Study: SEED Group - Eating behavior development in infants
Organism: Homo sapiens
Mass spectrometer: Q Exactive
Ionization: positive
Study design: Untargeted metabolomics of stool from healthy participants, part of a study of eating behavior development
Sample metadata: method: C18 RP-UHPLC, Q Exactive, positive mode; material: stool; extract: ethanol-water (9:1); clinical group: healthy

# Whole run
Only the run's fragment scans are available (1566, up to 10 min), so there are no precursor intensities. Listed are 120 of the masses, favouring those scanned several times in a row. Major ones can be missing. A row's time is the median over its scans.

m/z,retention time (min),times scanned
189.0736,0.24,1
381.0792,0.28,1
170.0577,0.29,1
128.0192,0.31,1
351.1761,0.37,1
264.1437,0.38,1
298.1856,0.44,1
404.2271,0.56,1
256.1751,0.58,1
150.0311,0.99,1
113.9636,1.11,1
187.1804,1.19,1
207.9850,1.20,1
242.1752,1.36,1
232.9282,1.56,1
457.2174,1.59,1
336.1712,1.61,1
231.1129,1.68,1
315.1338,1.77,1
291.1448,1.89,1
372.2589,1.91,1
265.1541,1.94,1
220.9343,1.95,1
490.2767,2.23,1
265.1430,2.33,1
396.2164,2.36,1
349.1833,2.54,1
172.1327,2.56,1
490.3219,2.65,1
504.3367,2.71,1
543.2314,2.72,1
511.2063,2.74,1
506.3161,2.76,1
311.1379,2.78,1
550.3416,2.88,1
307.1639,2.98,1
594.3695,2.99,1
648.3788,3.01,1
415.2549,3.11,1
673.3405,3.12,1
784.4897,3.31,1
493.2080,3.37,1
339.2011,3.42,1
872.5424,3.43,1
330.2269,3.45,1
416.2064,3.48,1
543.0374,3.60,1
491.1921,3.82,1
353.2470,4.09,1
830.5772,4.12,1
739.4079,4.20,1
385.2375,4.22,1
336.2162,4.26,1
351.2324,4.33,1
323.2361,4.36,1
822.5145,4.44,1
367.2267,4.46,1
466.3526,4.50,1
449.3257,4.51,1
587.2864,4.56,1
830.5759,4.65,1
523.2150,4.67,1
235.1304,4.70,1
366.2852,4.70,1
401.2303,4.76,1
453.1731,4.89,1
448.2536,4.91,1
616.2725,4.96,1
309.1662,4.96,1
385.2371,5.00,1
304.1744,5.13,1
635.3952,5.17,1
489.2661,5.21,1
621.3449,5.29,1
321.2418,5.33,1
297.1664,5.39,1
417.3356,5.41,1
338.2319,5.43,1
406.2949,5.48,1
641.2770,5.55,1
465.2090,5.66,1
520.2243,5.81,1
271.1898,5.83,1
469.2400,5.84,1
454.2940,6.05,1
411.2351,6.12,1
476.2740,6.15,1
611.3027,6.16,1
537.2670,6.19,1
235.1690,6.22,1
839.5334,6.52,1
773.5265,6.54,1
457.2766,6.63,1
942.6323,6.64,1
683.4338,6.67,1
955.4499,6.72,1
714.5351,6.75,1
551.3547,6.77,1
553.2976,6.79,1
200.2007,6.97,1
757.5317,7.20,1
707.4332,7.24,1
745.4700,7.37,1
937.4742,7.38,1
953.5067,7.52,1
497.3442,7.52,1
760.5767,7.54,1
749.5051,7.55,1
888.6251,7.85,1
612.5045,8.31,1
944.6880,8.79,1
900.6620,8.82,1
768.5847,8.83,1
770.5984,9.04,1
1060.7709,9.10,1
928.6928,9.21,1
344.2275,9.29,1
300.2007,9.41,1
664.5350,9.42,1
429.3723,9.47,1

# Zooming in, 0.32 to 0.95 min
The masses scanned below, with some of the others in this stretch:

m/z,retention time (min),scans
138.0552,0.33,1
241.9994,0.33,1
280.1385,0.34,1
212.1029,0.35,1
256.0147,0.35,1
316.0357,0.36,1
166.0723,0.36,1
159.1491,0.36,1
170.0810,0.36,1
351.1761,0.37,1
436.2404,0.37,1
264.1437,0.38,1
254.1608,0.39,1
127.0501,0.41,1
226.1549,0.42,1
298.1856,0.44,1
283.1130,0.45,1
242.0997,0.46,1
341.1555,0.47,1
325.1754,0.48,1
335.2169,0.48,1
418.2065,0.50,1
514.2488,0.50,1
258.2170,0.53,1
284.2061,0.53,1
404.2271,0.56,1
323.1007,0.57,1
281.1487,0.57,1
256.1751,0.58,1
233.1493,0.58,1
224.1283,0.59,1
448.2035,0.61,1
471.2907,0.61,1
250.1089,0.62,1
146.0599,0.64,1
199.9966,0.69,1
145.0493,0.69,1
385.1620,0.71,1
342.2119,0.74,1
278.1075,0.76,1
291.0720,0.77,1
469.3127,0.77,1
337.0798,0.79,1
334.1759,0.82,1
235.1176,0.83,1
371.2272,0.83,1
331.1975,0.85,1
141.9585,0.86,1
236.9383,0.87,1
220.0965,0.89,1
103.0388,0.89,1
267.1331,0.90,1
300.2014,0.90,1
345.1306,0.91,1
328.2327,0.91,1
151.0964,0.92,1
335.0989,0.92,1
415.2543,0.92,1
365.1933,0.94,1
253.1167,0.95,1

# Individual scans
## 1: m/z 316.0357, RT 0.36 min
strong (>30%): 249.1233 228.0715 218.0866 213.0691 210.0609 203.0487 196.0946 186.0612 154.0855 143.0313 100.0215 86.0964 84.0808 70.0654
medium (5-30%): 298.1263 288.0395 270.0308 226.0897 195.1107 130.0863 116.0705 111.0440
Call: Mass differences fit CH2O2 to 270.0308. By mass alone: 111.0440 C6H7O2+, 86.0964 C5H12N+, 84.0808 C5H10N+, 70.0654 C4H8N+. No confident formula. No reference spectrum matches.

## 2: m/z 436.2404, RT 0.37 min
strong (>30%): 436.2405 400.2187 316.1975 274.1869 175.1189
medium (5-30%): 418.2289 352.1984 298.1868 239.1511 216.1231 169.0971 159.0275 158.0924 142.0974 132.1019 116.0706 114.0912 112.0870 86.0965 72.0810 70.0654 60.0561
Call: Ion C17H34N5O8+, likely [M+H]+ of C17H33N5O8; structure open. Class: Carboxylic acids and derivatives.
Peak assignments:
  436.2405: precursor
  418.2289: C17H32N5O7+ loss of H2O
  400.2187: C17H30N5O6+ loss of 2 H2O
  352.1984: C16H26N5O4+
  316.1975: C13H26N5O4+
  274.1869: C11H24N5O3+
  239.1511: C11H19N4O2+
  216.1231: C10H18NO4+
  175.1189: C6H15N4O2+
  169.0971: C8H13N2O2+
  158.0924: C6H12N3O2+
  142.0974: C6H12N3O+
  132.1019: C6H14NO2+
  116.0706: C5H10NO2+
  114.0912: C6H12NO+
  112.0870: C5H10N3+
  86.0965: C5H12N+
  72.0810: C4H10N+
  70.0654: C4H8N+

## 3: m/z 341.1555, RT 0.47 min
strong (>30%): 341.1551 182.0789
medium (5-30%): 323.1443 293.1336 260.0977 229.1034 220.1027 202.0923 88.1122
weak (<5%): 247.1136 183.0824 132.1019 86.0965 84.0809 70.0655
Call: Ranked ion formulas (unconfirmed): C12H25N2O9+, score 0.58. The first would be C12H24N2O9 as [M+H]+. Assuming C12H25N2O9+: peaks explained: 323.1443 C12H23N2O8+, 293.1336 C11H21N2O7+, 260.0977 C7H18NO9+, 229.1034 C6H17N2O7+, 132.1019 C6H14NO2+, 88.1122 C5H14N+, 86.0965 C5H12N+. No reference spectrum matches.

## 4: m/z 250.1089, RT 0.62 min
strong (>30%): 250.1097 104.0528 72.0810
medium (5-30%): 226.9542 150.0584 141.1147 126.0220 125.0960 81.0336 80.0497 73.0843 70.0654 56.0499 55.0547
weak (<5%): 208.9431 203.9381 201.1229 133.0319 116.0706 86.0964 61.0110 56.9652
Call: By mass alone: 125.0960 C8H13O+, 81.0336 C5H5O+, 80.0497 C5H6N+, 72.0810 C4H10N+, 70.0654 C4H8N+, 56.0499 C3H6N+, 55.0547 C4H7+. No confident formula. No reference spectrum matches.

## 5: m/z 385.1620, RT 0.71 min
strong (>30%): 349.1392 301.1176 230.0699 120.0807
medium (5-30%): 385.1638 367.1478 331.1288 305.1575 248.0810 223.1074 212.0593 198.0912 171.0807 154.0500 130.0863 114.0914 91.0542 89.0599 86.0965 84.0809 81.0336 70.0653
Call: Ion C17H25N2O8+, likely [M+H]+ of C17H24N2O8; structure open.
Peak assignments:
  385.1638: precursor
  349.1392: C17H21N2O6+ loss of 2 H2O
  331.1288: C17H19N2O5+ loss of 3 H2O
  301.1176: C16H17N2O4+
  223.1074: C11H15N2O3+
  198.0912: C13H12NO+
  171.0807: C12H11O+
  154.0500: C7H8NO3+
  130.0863: C6H12NO2+
  120.0807: C8H10N+
  114.0914: C6H12NO+
  91.0542: C7H7+
  89.0599: C4H9O2+
  86.0965: C5H12N+
  84.0809: C5H10N+
  81.0336: C5H5O+
  70.0653: C4H8N+
Structure candidates for C17H24N2O8 [M+H]+, most likely first:
  O=C(O)CNC(=O)C(Cc1ccccc1)NCC(=O)C(O)C(O)C(O)CO (in silico) 9%
  O=C(O)CNC(=O)C(Cc1ccccc1)NCC1(O)OC(CO)C(O)C1O (in silico) 6%
  something else 85%

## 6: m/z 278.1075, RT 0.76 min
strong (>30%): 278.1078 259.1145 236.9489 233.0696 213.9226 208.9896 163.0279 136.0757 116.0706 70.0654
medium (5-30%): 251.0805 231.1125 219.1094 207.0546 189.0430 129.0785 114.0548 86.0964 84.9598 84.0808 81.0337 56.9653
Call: By mass alone: 136.0757 C8H10NO+, 116.0706 C5H10NO2+, 114.0548 C5H8NO2+, 86.0964 C5H12N+, 84.0808 C5H10N+, 81.0337 C5H5O+, 70.0654 C4H8N+. No confident formula. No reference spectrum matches.

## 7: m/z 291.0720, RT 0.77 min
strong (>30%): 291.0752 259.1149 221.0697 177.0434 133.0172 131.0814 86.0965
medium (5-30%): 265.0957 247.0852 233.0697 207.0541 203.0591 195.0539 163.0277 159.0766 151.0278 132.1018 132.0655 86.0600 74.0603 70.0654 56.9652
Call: Reads as calcium adduct ion (CaC8H20O7Na+).

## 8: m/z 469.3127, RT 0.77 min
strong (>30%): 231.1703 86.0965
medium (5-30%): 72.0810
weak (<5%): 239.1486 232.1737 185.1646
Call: By mass alone: 86.0965 C5H12N+, 72.0810 C4H10N+. Ranked ion formulas (unconfirmed): C21H45N2O9+, score 0.12. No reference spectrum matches.

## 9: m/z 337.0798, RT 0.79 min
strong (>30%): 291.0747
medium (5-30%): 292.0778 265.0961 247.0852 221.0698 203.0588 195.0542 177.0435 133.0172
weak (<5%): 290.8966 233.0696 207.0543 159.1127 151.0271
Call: Reads as metal adduct ion.

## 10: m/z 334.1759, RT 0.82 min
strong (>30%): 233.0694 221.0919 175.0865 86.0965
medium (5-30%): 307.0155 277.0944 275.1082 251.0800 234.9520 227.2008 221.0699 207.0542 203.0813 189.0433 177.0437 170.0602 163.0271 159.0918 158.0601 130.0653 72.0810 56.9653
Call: Ion C17H24N3O4+, likely [M+H]+ of C17H23N3O4; structure open.
Peak assignments:
  221.0919: C11H13N2O3+
  221.0699: C14H9N2O+
  203.0813: C11H11N2O2+
  175.0865: C10H11N2O+
  170.0602: C11H8NO+
  163.0271: C8H5NO3+•
  159.0918: C10H11N2+
  158.0601: C10H8NO+
  130.0653: C9H8N+
  86.0965: C5H12N+
  72.0810: C4H10N+

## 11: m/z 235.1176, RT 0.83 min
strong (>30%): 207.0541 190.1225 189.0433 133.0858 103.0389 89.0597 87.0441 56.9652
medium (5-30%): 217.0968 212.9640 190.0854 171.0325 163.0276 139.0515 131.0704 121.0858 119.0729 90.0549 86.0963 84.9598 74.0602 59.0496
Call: Mass differences fit C6H10O4 to 89.0597. By mass alone: 131.0704 C6H11O3+, 121.0858 C5H13O3+, 103.0389 C4H7O3+, 90.0549 C3H8NO2+, 89.0597 C4H9O2+, 87.0441 C4H7O2+, 86.0963 C5H12N+, 74.0602 C3H8NO+, 59.0496 C3H7O+. No confident formula. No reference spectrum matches.

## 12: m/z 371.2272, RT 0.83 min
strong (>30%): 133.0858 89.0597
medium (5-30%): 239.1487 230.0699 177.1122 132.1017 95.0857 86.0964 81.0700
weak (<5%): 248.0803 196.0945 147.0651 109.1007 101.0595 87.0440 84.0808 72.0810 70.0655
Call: Likely Octaethylene glycol, OCCOCCOCCOCCOCCOCCOCCOCCO or a close isomer (C16H34O9, [M+H]+).
Peak assignments:
  239.1487: C10H23O6+
  177.1122: C8H17O4+
  109.1007: C8H13+
  95.0857: C7H11+
  89.0597: C4H9O2+
  87.0440: C4H7O2+
  81.0700: C6H9+
Structure candidates for C16H34O9 [M+H]+, most likely first:
  Octaethylene glycol, OCCOCCOCCOCCOCCOCCOCCOCCO 43%
  something else 57%

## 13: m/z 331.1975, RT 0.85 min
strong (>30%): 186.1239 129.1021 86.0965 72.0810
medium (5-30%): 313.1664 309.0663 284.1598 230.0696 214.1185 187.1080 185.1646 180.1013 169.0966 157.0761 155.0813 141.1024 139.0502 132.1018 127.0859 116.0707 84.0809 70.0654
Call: [M+H]+ of C14H26N4O5; a weak lead is Asn-Val-Val, CC(C)C(NC(=O)C(NC(=O)C(N)CC(N)=O)C(C)C)C(=O)O or something close to it. Class: Polypeptides. A better scan would help confirm this.
Peak assignments:
  284.1598: C13H22N3O4+ loss of CH5NO
  214.1185: C9H16N3O3+
  187.1080: C8H15N2O3+
  186.1239: C8H16N3O2+
  185.1646: C10H21N2O+
  180.1013: C10H14NO2+
  169.0966: C8H13N2O2+
  157.0761: C10H9N2+
  155.0813: C7H11N2O2+
  141.1024: C7H13N2O+
  139.0502: C6H7N2O2+
  132.1018: C6H14NO2+
  129.1021: C6H13N2O+
  127.0859: C6H11N2O+
  116.0707: C5H10NO2+
  86.0965: C5H12N+
  84.0809: C5H10N+
  72.0810: C4H10N+
  70.0654: C4H8N+
Structure candidates for C14H26N4O5 [M+H]+, most likely first:
  Asn-Val-Val, CC(C)C(NC(=O)C(NC(=O)C(N)CC(N)=O)C(C)C)C(=O)O 34%
  something else 66%

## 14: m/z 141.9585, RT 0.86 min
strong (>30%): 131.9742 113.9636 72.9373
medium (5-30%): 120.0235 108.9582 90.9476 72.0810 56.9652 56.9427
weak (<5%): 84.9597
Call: Reads as inorganic or metal-containing ion.

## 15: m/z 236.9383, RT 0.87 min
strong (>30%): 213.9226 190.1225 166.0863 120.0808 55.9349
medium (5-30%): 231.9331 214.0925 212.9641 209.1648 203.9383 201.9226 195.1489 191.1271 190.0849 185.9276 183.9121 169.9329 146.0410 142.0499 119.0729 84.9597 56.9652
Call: Reads as iron adduct ion (FeC4H7NO5S+).

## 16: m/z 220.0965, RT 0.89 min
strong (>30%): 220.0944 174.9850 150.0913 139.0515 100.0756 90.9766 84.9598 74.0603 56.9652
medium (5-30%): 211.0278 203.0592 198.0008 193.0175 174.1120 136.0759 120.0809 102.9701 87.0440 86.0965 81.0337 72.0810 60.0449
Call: By mass alone: 150.0913 C9H12NO+, 136.0759 C8H10NO+, 120.0809 C8H10N+, 100.0756 C5H10NO+, 87.0440 C4H7O2+, 86.0965 C5H12N+, 81.0337 C5H5O+, 74.0603 C3H8NO+, 72.0810 C4H10N+, 60.0449 C2H6NO+. No confident formula. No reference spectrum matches.

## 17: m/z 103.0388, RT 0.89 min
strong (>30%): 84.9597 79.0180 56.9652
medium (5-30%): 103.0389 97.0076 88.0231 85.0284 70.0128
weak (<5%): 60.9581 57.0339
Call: Tentative composition C4H7O3+. Much of the strong signal is not assigned to this ion.

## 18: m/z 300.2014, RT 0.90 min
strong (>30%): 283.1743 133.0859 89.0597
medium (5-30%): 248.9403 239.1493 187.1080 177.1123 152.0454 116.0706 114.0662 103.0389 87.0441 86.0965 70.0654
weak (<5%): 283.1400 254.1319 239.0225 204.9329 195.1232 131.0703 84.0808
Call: Likely Hexaethylene glycol, OCCOCCOCCOCCOCCOCCO or a close isomer (C12H26O7, [M+NH4]+).
Peak assignments:
  283.1743: C12H27O7+ loss of NH3
  239.1493: C10H23O6+ loss of C2H7NO
  103.0389: C4H7O3+
  89.0597: C4H9O2+
  87.0441: C4H7O2+
Structure candidates for C12H26O7 [M+NH4]+, most likely first:
  Hexaethylene glycol, OCCOCCOCCOCCOCCOCCO 47%
  something else 53%

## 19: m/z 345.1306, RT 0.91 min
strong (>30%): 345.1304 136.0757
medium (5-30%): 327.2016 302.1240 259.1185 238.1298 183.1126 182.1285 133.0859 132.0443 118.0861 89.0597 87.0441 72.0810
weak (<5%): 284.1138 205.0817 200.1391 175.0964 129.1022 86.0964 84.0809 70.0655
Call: Mass differences fit HNCO to 302.1240. Ranked ion formulas (unconfirmed): C15H17N6O4+, score 0.57. The first would be C15H16N6O4 as [M+H]+. Assuming C15H17N6O4+: fragments: 302.1240 C14H16N5O3+, 284.1138 C14H14N5O2+, 259.1185 C13H15N4O2+, 136.0757 C8H10NO+, 132.0443 C8H6NO+, 118.0861 C5H12NO2+, 87.0441 C4H7O2+, 86.0964 C5H12N+, 84.0809 C5H10N+, 72.0810 C4H10N+, 70.0655 C4H8N+. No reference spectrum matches.

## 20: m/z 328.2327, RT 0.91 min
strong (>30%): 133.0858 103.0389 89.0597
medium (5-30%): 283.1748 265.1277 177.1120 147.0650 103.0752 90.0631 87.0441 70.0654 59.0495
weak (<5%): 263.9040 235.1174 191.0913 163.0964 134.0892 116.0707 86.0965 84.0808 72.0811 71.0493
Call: Ion C14H34NO7+, likely [M+NH4]+ of C14H30O7; structure open. Class: Organooxygen compounds.
Peak assignments:
  283.1748: C12H27O7+ loss of C2H7N
  177.1120: C8H17O4+
  163.0964: C7H15O4+
  147.0650: C6H11O4+
  103.0752: C5H11O2+
  103.0389: C4H7O3+
  89.0597: C4H9O2+
  87.0441: C4H7O2+
  71.0493: C4H7O+
  59.0495: C3H7O+
Structure candidates for C14H30O7 [M+NH4]+, most likely first:
  CCOCCOCCOCCOCCOCCOCCO 38%
  CCC(O)COCCOCCOCCOCCOCCO 4%
  something else 58%

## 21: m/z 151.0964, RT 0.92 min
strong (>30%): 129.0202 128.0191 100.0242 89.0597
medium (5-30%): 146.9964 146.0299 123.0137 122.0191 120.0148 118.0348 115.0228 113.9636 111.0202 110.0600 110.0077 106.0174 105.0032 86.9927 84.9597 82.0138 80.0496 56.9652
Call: Ion C6H15O4+, likely [M+H]+ of C6H14O4; structure open. Much of the strong signal is not assigned to this ion.

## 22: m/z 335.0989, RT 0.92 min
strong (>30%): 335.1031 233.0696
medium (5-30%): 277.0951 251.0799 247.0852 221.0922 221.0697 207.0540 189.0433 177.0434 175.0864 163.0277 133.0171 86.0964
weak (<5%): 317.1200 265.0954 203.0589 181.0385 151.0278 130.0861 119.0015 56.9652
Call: Reads as calcium adduct ion (CaC10H21N3O7+).

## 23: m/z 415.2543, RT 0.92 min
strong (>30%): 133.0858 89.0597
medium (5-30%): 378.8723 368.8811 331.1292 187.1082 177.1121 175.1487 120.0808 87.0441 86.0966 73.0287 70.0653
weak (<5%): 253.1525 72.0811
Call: By mass alone: 120.0808 C8H10N+, 89.0597 C4H9O2+, 87.0441 C4H7O2+, 86.0966 C5H12N+, 73.0287 C3H5O2+, 70.0653 C4H8N+. Ranked ion formulas (unconfirmed): C19H35N4O6+, score 0.10. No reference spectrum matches.

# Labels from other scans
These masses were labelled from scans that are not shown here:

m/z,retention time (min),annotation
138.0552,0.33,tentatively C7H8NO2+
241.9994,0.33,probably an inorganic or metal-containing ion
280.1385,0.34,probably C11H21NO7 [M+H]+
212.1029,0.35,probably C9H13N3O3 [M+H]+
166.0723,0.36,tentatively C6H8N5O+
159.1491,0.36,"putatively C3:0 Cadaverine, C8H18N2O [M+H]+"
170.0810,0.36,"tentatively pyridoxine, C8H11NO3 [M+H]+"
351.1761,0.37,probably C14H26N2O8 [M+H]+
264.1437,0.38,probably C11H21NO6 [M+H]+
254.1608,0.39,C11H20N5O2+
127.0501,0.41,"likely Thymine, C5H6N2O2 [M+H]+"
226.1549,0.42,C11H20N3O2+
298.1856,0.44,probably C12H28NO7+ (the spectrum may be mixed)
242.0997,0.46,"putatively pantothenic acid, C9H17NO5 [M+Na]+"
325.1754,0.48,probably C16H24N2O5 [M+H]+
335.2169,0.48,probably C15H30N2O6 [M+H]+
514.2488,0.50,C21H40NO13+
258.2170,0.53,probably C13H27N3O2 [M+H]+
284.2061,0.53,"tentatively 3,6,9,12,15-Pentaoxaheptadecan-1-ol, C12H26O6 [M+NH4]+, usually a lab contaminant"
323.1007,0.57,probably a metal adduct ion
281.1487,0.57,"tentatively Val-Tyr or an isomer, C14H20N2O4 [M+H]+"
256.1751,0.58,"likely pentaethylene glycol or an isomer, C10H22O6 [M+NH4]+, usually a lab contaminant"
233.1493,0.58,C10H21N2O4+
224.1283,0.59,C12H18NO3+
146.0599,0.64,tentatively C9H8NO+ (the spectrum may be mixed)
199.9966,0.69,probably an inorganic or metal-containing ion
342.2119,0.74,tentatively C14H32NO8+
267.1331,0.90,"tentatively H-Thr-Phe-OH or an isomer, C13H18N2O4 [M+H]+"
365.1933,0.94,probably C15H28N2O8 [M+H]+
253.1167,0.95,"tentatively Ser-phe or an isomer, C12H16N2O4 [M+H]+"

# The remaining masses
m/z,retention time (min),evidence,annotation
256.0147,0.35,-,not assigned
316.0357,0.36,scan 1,not assigned
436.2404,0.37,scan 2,probably C17H33N5O8 [M+H]+
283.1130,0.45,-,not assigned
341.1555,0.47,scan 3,not assigned
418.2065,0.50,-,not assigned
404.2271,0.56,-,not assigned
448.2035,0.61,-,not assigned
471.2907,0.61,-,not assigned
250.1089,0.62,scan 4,not assigned
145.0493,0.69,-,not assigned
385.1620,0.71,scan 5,probably C17H24N2O8 [M+H]+
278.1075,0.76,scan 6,not assigned
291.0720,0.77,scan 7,probably a calcium adduct ion
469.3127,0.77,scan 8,not assigned
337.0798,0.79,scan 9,probably a metal adduct ion
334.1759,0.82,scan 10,probably C17H23N3O4 [M+H]+
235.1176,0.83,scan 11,not assigned
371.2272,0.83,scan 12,"likely Octaethylene glycol or an isomer, C16H34O9 [M+H]+, usually a lab contaminant"
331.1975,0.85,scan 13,"tentatively Asn-Val-Val or an isomer, C14H26N4O5 [M+H]+"
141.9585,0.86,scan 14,probably an inorganic or metal-containing ion
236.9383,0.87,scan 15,probably an iron adduct ion
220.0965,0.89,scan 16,not assigned
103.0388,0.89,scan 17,tentatively C4H7O3+ (the spectrum may be mixed)
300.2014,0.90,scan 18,"likely Hexaethylene glycol or an isomer, C12H26O7 [M+NH4]+, usually a lab contaminant"
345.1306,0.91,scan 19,not assigned
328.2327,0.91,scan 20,probably C14H30O7 [M+NH4]+
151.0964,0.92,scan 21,probably C6H14O4 [M+H]+ (the spectrum may be mixed)
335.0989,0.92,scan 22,probably a calcium adduct ion
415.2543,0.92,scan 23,not assigned